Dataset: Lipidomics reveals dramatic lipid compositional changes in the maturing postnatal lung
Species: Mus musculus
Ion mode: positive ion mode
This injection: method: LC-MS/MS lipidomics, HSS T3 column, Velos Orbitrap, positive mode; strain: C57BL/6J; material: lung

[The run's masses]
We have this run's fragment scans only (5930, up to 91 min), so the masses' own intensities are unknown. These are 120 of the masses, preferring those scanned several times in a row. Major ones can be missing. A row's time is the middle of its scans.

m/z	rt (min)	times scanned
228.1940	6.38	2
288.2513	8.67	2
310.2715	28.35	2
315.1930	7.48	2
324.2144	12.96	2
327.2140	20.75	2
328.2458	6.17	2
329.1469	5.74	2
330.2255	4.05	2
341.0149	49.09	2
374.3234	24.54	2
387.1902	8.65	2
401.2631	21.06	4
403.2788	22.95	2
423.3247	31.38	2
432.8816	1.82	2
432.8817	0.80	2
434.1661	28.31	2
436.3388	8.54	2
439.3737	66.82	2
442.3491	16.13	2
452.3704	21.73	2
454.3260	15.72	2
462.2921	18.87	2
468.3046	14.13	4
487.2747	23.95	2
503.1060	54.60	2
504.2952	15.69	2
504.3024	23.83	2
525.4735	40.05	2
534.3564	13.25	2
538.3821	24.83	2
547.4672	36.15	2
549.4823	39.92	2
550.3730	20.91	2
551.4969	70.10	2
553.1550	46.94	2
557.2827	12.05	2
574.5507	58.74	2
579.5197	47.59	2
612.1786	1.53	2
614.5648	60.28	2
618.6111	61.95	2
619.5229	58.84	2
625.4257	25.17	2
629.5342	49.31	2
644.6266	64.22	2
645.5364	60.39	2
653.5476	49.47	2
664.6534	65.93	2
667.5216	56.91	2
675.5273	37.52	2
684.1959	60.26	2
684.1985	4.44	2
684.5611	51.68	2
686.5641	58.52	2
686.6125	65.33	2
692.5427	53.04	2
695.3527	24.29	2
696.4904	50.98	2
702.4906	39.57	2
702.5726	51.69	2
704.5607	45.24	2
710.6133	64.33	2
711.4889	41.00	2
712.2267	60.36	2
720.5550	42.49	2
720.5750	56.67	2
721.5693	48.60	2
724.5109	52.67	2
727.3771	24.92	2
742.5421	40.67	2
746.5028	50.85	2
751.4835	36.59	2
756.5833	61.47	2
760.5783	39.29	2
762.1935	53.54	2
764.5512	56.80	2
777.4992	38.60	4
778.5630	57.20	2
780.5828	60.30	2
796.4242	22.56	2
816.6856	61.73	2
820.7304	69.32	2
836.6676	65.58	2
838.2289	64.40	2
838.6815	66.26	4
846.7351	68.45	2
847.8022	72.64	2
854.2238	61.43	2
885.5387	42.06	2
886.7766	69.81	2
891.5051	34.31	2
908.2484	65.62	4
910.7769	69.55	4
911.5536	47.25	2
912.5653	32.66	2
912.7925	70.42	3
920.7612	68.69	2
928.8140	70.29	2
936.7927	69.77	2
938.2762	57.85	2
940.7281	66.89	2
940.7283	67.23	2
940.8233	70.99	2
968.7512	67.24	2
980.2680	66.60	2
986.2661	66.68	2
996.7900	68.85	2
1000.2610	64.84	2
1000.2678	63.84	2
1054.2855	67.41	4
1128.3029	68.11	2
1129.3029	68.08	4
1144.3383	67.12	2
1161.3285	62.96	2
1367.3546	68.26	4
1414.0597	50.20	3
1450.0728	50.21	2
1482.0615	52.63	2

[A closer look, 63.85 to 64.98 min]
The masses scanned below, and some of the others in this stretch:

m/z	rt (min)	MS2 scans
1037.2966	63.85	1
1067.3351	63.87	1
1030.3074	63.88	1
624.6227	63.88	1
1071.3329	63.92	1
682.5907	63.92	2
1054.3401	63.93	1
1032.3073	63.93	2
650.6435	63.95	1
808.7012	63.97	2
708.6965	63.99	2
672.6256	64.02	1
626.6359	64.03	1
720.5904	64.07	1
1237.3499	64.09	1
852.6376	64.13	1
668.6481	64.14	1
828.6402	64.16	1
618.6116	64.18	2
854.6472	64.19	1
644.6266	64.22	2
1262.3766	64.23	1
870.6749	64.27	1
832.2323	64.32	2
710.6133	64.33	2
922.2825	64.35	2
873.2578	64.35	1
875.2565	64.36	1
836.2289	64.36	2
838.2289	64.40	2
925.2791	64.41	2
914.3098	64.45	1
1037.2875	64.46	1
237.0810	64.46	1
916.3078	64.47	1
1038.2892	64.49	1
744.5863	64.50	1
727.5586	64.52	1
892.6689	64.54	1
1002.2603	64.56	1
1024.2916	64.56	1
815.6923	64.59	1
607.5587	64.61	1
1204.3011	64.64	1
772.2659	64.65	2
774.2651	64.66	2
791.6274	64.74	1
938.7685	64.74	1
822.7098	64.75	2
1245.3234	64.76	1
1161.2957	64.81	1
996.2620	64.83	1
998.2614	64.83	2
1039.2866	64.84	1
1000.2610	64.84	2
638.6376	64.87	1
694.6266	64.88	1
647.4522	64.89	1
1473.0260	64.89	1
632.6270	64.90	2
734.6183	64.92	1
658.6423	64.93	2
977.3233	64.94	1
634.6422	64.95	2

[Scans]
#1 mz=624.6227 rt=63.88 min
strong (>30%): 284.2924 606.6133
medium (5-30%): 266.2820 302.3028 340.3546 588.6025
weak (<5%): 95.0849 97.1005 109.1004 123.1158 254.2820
C40H81NO3, seen as [M+H]+: Cer 40:0;O2.
Assigned peaks: 606.6133 = C40H80NO2+ loss of H2O; 588.6025 = C40H78NO+ loss of 2 H2O; 340.3546 = C22H46NO+; 302.3028 = C18H40NO2+; 284.2924 = C18H38NO+; 266.2820 = C18H36N+; 254.2820 = C17H36N+; 123.1158 = C9H15+; 109.1004 = C8H13+; 97.1005 = C7H13+; 95.0849 = C7H11+

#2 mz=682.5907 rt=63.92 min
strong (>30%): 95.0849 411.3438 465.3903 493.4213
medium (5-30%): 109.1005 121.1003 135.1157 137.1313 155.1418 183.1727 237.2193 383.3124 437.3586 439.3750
Lipid: TG 38:1 (C41H76O6, [M+NH4]+).
Assigned peaks: 493.4213 = C31H57O4+; 465.3903 = C29H53O4+; 439.3750 = C27H51O4+; 437.3586 = C27H49O4+; 411.3438 = C25H47O4+; 383.3124 = C23H43O4+; 237.2193 = C16H29O+; 183.1727 = C12H23O+; 155.1418 = C10H19O+; 137.1313 = C10H17+; 135.1157 = C10H15+; 121.1003 = C9H13+; 109.1005 = C8H13+; 95.0849 = C7H11+

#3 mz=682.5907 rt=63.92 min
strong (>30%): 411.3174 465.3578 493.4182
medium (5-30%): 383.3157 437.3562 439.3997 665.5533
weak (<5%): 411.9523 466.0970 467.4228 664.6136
Composition C41H80NO6+; not identified further. This scan alone may not settle the call. Some main peaks are unassigned, so the spectrum may be mixed.

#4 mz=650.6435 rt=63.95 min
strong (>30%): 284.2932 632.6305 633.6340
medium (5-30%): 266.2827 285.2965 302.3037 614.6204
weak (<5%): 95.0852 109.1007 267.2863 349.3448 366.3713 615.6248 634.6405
C42H84NO3+; most likely C42H83NO3 as [M+H]+. No structure assigned.
Assigned peaks: 632.6305 = C42H82NO2+ loss of H2O; 614.6204 = C42H80NO+ loss of 2 H2O; 366.3713 = C24H48NO+; 302.3037 = C18H40NO2+; 284.2932 = C18H38NO+; 266.2827 = C18H36N+; 95.0852 = C7H11+

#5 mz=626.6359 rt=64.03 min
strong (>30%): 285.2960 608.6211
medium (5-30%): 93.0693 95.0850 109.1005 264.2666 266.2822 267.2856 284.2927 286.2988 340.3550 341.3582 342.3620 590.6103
By mass alone: 109.1005 C8H13+, 95.0850 C7H11+, 93.0693 C7H9+.

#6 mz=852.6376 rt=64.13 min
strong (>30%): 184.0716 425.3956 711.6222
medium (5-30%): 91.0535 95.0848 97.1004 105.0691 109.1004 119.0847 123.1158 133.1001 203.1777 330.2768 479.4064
Composition C49H91NO8P+; not identified further.
Assigned peaks: 711.6222 = C47H83O4+; 479.4064 = C30H55O4+; 425.3956 = C27H53O3+; 330.2768 = C22H36NO+; 203.1777 = C15H23+; 184.0716 = C5H15NO4P+; 133.1001 = C10H13+; 123.1158 = C9H15+; 119.0847 = C9H11+; 109.1004 = C8H13+; 105.0691 = C8H9+; 97.1004 = C7H13+; 95.0848 = C7H11+; 91.0535 = C7H7+

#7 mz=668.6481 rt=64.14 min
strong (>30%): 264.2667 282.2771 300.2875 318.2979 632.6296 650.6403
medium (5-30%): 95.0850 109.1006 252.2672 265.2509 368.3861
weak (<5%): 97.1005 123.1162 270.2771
Tentatively the lipid Cer 42:0;O3 (C42H85NO4, [M+H]+).
Assigned peaks: 650.6403 = C42H84NO3+ loss of H2O; 632.6296 = C42H82NO2+ loss of 2 H2O; 368.3861 = C24H50NO+; 318.2979 = C18H40NO3+; 300.2875 = C18H38NO2+; 282.2771 = C18H36NO+; 270.2771 = C17H36NO+; 265.2509 = C18H33O+; 264.2667 = C18H34N+; 252.2672 = C17H34N+; 109.1006 = C8H13+; 95.0850 = C7H11+

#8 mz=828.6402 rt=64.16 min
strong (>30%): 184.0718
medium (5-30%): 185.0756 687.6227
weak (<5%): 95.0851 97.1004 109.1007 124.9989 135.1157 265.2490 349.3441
Composition C47H91NO8P+; not identified further.
Assigned peaks: 687.6227 = C45H83O4+; 184.0718 = C5H15NO4P+

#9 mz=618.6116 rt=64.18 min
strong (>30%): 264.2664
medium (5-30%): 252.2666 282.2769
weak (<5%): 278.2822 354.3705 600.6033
The fragments point to ceramide: Cer 18:1;O2/23:0, C41H81NO3, [M+H-H2O]+. Double-bond positions are not determined.
Assigned peaks: 282.2769 = C18H36NO+; 264.2664 = C18H34N+; 252.2666 = C17H34N+

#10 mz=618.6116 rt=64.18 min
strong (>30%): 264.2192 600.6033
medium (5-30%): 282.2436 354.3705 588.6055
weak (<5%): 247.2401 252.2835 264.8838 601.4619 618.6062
Tentatively the lipid Cer 41:1;O2 (C41H81NO3, [M+H-H2O]+). This scan alone may not settle the call.
Assigned peaks: 600.6033 = C41H78NO+ loss of H2O; 588.6055 = C40H78NO+ loss of CH2O; 354.3705 = C23H48NO+

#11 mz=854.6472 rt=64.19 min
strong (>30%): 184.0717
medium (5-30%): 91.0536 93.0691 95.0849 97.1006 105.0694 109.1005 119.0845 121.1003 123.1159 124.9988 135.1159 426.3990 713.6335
Composition C49H91NO8P+; not identified further. Class: Glycerophospholipids. What was isolated is the M+2 isotope of that ion.

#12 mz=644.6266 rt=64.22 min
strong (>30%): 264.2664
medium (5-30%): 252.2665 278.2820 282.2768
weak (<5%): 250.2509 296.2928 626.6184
The fragments point to ceramide: Cer 18:1;O2/25:1, C43H83NO3, [M+H-H2O]+. Double-bond positions are not determined.
Assigned peaks: 282.2768 = C18H36NO+; 278.2820 = C19H36N+; 264.2664 = C18H34N+; 252.2665 = C17H34N+

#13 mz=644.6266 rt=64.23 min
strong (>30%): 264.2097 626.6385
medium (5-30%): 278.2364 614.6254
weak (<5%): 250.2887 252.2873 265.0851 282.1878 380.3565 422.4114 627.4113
Composition C43H82NO2+; not identified further. This scan alone may not settle the call. Some main peaks are unassigned, so the spectrum may be mixed.

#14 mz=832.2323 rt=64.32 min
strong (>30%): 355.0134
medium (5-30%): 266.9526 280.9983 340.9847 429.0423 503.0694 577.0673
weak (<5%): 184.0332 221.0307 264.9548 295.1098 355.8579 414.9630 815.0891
Likely siloxane background ion. This scan alone may not settle the call.

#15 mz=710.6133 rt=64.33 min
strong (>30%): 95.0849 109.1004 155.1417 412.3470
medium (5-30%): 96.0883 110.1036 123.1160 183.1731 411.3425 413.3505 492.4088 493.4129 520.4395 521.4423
By mass alone: 123.1160 C9H15+, 109.1004 C8H13+, 95.0849 C7H11+.

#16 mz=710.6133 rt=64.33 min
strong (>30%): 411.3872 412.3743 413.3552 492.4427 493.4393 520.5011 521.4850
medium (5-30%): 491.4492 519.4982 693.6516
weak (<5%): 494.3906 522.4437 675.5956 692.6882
Ion formula probably C43H82NO6+. What was isolated is the M+2 isotope of that ion.

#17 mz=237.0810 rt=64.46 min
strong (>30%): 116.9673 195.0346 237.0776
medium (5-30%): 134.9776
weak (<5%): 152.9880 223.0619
Likely inorganic or metal-containing ion.

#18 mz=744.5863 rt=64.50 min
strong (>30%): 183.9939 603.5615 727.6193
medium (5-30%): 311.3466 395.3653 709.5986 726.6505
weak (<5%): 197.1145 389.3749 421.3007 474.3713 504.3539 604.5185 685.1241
Ion formula probably C42H83NO7P+. This scan alone may not settle the call. Some main peaks are unassigned, so the spectrum may be mixed.

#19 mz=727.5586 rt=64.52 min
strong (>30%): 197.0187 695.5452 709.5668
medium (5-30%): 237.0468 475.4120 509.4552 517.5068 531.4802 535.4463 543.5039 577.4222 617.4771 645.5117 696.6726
Ion formula probably C42H80O7P+. Another ion of the same compound would help confirm this.

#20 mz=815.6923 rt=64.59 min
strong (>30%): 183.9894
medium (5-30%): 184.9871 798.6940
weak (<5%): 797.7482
Ion formula probably C47H96N2O6P+.

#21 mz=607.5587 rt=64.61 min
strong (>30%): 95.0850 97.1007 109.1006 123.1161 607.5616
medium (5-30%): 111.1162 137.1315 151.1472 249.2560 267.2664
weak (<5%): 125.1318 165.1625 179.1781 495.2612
Composition C39H75O4+; not identified further.
Assigned peaks: 607.5616 = C39H75O4+ precursor; 267.2664 = C18H35O+; 249.2560 = C18H33+; 151.1472 = C11H19+; 137.1315 = C10H17+; 125.1318 = C9H17+; 123.1161 = C9H15+; 111.1162 = C8H15+; 109.1006 = C8H13+; 97.1007 = C7H13+; 95.0850 = C7H11+

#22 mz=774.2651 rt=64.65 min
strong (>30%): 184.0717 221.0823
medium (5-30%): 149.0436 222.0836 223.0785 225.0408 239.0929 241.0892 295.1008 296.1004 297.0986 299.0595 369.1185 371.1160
Likely siloxane background ion.

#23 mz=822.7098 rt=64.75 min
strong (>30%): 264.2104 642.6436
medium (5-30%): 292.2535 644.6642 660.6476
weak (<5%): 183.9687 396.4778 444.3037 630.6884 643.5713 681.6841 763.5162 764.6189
Composition C50H96NO7+; not identified further. This scan alone may not settle the call.

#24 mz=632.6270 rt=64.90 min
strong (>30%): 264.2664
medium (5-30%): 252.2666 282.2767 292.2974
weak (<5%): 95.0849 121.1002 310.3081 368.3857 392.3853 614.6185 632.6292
Cer 18:1;O2/24:0, C42H83NO3, [M+H-H2O]+; ceramide by its class-specific fragments. Double-bond positions are not determined.
Assigned peaks: 632.6292 = C42H82NO2+ precursor; 292.2974 = C20H38N+; 282.2767 = C18H36NO+; 264.2664 = C18H34N+; 252.2666 = C17H34N+

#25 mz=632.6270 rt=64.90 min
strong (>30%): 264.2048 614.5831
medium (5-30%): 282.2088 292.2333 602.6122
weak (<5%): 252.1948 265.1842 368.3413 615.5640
Composition C42H82NO2+; not identified further. This scan alone may not settle the call. Some main peaks are unassigned, so the spectrum may be mixed.

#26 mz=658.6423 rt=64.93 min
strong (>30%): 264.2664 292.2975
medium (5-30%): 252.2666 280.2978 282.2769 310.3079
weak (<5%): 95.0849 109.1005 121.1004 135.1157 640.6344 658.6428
Level 3: Cer 44:2;O2 | C44H85NO3 | [M+H-H2O]+.
Assigned peaks: 658.6428 = C44H84NO2+ precursor; 310.3079 = C20H40NO+; 292.2975 = C20H38N+; 282.2769 = C18H36NO+; 280.2978 = C19H38N+; 264.2664 = C18H34N+; 252.2666 = C17H34N+

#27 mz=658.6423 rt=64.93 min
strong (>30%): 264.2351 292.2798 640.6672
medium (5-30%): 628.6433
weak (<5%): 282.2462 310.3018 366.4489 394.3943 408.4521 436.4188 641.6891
Composition C44H84NO2+; not identified further. This scan alone may not settle the call. Some main peaks are unassigned, so the spectrum may be mixed.

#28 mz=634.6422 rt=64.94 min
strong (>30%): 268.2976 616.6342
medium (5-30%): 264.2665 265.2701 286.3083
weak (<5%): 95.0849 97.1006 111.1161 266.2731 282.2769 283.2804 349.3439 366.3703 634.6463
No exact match. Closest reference: Cer 42:2;O2 ([M+H-H2O]+ 630.6184), shifted by +4.0313 (+H4). (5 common, 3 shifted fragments) That gives C42H84NO2+. Most simply four more hydrogens, position undetermined. The link is tentative.
Assigned peaks: 634.6463 = C42H84NO2+ precursor; 616.6342 = C42H82NO+ loss of H2O; 286.3083 = C18H40NO+; 282.2769 = C18H36NO+; 268.2976 = C18H38N+; 264.2665 = C18H34N+

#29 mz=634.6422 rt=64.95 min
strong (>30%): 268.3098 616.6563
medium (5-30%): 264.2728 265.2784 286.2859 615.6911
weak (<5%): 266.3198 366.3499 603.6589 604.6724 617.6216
Composition C42H84NO2+; not identified further. This scan alone may not settle the call. Some main peaks are unassigned, so the spectrum may be mixed.

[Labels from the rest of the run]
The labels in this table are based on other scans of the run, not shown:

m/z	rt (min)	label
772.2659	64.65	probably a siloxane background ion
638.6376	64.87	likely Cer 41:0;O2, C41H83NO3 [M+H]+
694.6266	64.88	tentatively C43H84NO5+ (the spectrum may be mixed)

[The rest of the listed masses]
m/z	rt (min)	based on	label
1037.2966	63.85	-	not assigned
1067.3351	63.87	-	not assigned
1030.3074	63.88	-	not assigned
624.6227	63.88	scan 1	putatively Cer 40:0;O2, C40H81NO3 [M+H]+
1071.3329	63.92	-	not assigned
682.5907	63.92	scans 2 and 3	TG 38:1, C41H76O6 [M+NH4]+
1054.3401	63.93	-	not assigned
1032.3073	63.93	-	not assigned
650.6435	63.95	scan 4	probably C42H83NO3 [M+H]+
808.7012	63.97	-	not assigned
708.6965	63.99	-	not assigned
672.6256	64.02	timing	probably [M+Na]+ of the molecule that gives 650.6435 (C42H83NO3)
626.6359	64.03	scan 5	not assigned
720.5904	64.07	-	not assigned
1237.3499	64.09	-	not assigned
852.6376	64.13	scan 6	C49H91NO8P+
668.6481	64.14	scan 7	tentatively Cer 42:0;O3, C42H85NO4 [M+H]+
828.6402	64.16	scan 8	C47H91NO8P+
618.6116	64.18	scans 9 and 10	Cer 18:1;O2/23:0, C41H81NO3 [M+H-H2O]+
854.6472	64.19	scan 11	perhaps an isotope peak of C49H91NO8P+
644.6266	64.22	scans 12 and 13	Cer 18:1;O2/25:1, C43H83NO3 [M+H-H2O]+
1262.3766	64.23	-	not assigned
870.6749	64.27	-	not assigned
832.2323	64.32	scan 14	probably a siloxane background ion
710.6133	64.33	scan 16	perhaps an isotope peak of C43H82NO6+
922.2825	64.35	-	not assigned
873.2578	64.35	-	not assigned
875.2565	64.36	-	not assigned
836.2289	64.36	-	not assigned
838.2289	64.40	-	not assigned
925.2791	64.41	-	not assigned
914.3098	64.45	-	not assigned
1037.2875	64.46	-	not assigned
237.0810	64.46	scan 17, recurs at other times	probably an inorganic or metal-containing ion (perhaps background, or a peak's tail)
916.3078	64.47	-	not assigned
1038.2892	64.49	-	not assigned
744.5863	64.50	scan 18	tentatively C42H83NO7P+ (the spectrum may be mixed)
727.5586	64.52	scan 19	tentatively C42H80O7P+
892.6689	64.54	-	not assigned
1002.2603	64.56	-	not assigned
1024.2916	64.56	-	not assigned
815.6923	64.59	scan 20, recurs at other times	tentatively C47H96N2O6P+ (perhaps background, or a peak's tail)
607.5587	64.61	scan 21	C39H75O4+
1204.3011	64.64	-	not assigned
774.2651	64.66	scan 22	probably a siloxane background ion
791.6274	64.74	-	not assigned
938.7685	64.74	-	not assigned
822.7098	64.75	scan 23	probably C50H96NO7+
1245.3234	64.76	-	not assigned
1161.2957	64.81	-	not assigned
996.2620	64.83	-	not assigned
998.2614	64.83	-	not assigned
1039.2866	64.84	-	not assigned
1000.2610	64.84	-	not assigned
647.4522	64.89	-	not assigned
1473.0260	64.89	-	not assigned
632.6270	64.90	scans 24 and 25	Cer 18:1;O2/24:0, C42H83NO3 [M+H-H2O]+
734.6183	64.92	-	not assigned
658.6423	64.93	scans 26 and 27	Cer 44:2;O2, C44H85NO3 [M+H-H2O]+
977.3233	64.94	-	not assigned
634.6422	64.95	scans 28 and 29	C42H84NO2+

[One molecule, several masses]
- At 63.95 min, 2 masses probably come from one molecule, C42H83NO3: 650.6435 [M+H]+ and 672.6256 [M+Na]+.